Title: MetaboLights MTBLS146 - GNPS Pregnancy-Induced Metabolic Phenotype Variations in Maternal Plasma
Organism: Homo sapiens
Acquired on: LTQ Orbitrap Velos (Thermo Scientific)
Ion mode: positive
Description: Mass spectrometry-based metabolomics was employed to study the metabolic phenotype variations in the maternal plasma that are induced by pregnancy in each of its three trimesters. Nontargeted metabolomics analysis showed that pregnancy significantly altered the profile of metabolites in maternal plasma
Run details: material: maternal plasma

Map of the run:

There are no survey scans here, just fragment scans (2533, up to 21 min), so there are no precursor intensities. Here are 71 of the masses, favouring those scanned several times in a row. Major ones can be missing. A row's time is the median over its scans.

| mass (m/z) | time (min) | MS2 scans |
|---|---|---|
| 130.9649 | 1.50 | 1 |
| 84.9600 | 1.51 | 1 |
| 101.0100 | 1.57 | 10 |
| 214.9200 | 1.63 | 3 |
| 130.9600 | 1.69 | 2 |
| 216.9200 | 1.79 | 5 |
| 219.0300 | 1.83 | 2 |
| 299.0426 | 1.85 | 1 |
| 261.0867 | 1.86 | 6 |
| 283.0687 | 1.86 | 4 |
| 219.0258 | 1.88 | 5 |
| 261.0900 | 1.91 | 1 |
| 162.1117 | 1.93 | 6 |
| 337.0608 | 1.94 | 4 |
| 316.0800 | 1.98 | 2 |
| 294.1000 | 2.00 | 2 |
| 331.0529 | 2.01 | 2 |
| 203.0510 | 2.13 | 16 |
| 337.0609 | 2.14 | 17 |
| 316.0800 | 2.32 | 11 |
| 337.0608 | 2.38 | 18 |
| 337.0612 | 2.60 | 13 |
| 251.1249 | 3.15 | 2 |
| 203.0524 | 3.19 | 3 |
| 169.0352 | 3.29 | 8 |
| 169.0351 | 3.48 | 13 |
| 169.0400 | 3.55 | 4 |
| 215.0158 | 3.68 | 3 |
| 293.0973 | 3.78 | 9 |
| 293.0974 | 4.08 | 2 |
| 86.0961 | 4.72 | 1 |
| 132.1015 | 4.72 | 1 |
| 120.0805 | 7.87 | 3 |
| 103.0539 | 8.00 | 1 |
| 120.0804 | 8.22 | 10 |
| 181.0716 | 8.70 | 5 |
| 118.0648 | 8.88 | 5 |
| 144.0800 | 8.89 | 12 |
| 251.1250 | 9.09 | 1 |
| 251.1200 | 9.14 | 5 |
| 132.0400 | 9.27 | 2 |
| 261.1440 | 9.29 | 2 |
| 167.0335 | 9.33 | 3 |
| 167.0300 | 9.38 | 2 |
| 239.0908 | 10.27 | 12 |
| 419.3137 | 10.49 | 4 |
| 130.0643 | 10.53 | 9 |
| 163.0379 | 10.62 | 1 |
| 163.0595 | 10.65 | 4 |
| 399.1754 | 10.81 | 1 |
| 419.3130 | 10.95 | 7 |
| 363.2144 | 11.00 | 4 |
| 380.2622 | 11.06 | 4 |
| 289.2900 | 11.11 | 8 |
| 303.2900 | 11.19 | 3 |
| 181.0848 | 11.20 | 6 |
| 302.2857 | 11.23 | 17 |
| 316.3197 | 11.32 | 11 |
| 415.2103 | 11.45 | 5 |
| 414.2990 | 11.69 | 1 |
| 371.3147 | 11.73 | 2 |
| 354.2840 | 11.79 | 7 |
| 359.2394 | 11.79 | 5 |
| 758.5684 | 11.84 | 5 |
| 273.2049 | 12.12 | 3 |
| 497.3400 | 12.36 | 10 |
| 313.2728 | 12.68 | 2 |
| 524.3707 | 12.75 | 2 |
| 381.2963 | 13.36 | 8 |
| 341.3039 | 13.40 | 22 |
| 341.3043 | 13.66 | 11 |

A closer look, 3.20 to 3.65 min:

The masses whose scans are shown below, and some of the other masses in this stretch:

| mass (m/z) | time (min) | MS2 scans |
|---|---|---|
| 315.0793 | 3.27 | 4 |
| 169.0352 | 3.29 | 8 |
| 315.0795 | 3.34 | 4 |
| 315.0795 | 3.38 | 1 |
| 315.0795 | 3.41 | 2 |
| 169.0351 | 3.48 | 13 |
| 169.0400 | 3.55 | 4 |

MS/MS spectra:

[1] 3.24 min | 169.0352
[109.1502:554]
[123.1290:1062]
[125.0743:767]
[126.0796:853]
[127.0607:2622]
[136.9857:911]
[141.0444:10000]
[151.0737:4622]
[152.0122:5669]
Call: Ion formula C5H5N4O3+; adduct and structure open. A better scan would help confirm this. Much of the strong signal is not assigned to this ion.

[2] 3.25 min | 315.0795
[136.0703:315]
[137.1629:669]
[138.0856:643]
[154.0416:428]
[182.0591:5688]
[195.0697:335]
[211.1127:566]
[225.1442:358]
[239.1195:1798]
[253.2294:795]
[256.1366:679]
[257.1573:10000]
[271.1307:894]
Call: Ion formula probably C10H16N2NaO8+. A better scan would help confirm this. Much of the strong signal is not assigned to this ion.

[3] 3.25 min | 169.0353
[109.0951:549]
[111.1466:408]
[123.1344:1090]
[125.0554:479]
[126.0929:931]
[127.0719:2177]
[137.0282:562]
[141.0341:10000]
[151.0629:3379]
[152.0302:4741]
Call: Ion formula probably C5H5N4O3+. A better scan would help confirm this. Much of the strong signal is not assigned to this ion.

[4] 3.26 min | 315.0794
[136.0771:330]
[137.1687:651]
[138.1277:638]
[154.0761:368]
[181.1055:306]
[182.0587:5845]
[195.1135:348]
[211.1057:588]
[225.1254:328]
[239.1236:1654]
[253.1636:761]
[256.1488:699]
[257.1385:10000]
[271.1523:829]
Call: Ion formula probably C10H16N2NaO8+. A better scan would help confirm this. Much of the strong signal is not assigned to this ion.

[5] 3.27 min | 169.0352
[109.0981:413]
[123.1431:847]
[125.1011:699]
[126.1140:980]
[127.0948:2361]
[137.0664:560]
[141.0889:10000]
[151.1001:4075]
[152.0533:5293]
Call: Ion formula probably C5H5N4O3+. A better scan would help confirm this. Much of the strong signal is not assigned to this ion.

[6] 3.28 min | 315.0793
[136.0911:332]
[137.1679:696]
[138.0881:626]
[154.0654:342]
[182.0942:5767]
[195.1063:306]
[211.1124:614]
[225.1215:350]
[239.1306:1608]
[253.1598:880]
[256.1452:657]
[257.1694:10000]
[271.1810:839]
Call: Ion formula probably C10H16N2NaO8+. A better scan would help confirm this. Much of the strong signal is not assigned to this ion.

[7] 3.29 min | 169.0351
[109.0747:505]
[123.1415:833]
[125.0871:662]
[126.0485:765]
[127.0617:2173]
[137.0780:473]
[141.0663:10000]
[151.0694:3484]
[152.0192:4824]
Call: Ion formula C5H5N4O3+; adduct and structure open. A better scan would help confirm this. Much of the strong signal is not assigned to this ion.

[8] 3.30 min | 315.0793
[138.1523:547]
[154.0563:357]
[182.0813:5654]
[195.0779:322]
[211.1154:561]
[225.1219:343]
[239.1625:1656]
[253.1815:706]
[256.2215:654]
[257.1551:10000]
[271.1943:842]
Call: Ion formula probably C10H16N2NaO8+. A better scan would help confirm this. Much of the strong signal is not assigned to this ion.

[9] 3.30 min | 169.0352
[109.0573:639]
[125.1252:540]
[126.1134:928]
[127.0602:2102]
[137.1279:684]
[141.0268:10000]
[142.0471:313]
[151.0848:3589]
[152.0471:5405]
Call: Ion formula C5H5N4O3+; adduct and structure open. A better scan would help confirm this. Much of the strong signal is not assigned to this ion.

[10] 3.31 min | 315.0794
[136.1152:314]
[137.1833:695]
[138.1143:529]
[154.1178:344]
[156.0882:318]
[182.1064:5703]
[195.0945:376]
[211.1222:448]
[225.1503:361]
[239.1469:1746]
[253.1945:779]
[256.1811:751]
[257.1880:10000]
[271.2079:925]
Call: Ion formula C10H16N2NaO8+; adduct and structure open. A better scan would help confirm this. Much of the strong signal is not assigned to this ion.

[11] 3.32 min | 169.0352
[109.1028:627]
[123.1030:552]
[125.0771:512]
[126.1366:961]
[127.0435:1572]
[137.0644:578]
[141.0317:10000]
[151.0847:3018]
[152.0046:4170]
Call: Ion formula probably C5H5N4O3+. A better scan would help confirm this. Much of the strong signal is not assigned to this ion.

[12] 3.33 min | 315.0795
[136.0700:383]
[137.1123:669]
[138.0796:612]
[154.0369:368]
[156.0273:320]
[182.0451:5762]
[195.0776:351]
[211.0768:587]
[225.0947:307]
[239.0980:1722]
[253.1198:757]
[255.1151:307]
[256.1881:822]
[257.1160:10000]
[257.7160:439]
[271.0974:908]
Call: Ion formula C10H16N2NaO8+; adduct and structure open. A better scan would help confirm this. Much of the strong signal is not assigned to this ion.

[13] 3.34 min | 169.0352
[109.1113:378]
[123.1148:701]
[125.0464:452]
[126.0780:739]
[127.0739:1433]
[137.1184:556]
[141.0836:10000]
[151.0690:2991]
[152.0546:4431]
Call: Ion formula probably C5H5N4O3+. A better scan would help confirm this. Much of the strong signal is not assigned to this ion.

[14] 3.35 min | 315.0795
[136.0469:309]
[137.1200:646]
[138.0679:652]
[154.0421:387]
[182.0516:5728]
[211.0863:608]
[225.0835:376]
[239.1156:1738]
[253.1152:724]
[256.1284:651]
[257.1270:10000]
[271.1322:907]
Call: Ion formula C10H16N2NaO8+; adduct and structure open. A better scan would help confirm this. Much of the strong signal is not assigned to this ion.

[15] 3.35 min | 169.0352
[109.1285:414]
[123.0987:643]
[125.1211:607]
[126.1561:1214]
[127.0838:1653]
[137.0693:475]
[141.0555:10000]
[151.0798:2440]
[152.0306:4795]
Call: Ion formula probably C5H5N4O3+. A better scan would help confirm this. Much of the strong signal is not assigned to this ion.

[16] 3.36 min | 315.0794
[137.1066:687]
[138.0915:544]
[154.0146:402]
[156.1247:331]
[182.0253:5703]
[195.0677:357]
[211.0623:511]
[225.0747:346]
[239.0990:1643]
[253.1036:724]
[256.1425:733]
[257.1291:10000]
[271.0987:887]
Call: Ion formula probably C10H16N2NaO8+. A better scan would help confirm this. Much of the strong signal is not assigned to this ion.

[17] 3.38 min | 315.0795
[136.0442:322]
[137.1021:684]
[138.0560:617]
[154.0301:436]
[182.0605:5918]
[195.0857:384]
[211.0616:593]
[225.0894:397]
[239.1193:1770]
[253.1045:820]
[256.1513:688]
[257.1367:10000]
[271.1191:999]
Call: Ion formula probably C10H16N2NaO8+. A better scan would help confirm this. Much of the strong signal is not assigned to this ion.

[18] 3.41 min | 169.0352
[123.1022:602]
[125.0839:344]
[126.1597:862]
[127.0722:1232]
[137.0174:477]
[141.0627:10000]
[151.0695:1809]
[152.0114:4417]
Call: Ion formula C5H5N4O3+; adduct and structure open. A better scan would help confirm this. Much of the strong signal is not assigned to this ion.

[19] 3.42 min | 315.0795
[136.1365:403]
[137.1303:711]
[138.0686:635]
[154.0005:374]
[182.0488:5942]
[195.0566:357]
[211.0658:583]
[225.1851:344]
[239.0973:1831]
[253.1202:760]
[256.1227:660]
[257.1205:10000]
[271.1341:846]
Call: Ion formula C10H16N2NaO8+; adduct and structure open. A better scan would help confirm this. Much of the strong signal is not assigned to this ion.

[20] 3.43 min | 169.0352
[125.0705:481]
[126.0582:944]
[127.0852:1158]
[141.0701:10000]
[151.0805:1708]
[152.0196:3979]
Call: Ion formula C5H5N4O3+; adduct and structure open. A better scan would help confirm this. Much of the strong signal is not assigned to this ion.

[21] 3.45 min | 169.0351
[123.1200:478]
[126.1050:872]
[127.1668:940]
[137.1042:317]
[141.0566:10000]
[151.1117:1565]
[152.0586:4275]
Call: Ion formula C5H5N4O3+; adduct and structure open. A better scan would help confirm this. Much of the strong signal is not assigned to this ion.

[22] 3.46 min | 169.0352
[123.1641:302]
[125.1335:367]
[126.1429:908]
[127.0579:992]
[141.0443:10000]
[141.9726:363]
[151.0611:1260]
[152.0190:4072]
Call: Ion formula C5H5N4O3+; adduct and structure open. A better scan would help confirm this. Much of the strong signal is not assigned to this ion.

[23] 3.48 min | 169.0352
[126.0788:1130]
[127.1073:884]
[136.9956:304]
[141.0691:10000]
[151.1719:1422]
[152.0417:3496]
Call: Ion formula C5H5N4O3+; adduct and structure open. A better scan would help confirm this. Much of the strong signal is not assigned to this ion.

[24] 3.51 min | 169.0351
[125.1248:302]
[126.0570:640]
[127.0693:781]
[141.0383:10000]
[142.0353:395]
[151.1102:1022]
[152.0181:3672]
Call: Ion formula probably C5H5N4O3+. A better scan would help confirm this.

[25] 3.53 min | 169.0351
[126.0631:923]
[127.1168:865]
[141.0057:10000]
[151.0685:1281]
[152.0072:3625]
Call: [M+H]+ of C5H4N4O3, probably Uric acid, O=c1[nH]c(=O)c2[nH]c(O)nc2[nH]1. A better scan would help confirm this. Confidence 0.76.
Structure candidates for C5H4N4O3 [M+H]+, most likely first: Uric acid, O=c1[nH]c(=O)c2[nH]c(O)nc2[nH]1 (0.76) | none of these (0.24)

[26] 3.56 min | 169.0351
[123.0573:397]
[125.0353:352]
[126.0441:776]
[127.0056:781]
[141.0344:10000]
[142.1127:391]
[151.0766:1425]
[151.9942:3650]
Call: Ion formula probably C5H5N4O3+. A better scan would help confirm this. Much of the strong signal is not assigned to this ion.

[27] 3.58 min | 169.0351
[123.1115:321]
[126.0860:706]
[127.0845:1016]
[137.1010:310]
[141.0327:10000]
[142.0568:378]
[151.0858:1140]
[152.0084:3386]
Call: Ion formula probably C5H5N4O3+. A better scan would help confirm this. Much of the strong signal is not assigned to this ion.

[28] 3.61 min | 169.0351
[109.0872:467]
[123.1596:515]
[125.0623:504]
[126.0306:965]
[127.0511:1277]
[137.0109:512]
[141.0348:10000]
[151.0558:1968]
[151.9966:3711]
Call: Ion formula probably C5H5N4O3+. A better scan would help confirm this. Much of the strong signal is not assigned to this ion.

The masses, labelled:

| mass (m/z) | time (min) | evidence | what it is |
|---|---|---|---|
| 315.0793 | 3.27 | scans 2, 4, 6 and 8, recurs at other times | tentatively C10H16N2NaO8+ (the spectrum may be mixed) (perhaps background, or a peak's tail) |
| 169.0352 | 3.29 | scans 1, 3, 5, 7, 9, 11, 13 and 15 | probably C5H5N4O3+ (the spectrum may be mixed) |
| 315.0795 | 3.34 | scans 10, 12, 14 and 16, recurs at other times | probably C10H16N2NaO8+ (the spectrum may be mixed) (perhaps background, or a peak's tail) |
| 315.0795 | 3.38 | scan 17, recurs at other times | tentatively C10H16N2NaO8+ (the spectrum may be mixed) (perhaps background, or a peak's tail) |
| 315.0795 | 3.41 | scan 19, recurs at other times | probably C10H16N2NaO8+ (the spectrum may be mixed) (perhaps background, or a peak's tail) |
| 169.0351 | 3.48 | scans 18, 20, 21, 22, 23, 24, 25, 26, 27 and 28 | likely Uric acid, C5H4N4O3 [M+H]+ |
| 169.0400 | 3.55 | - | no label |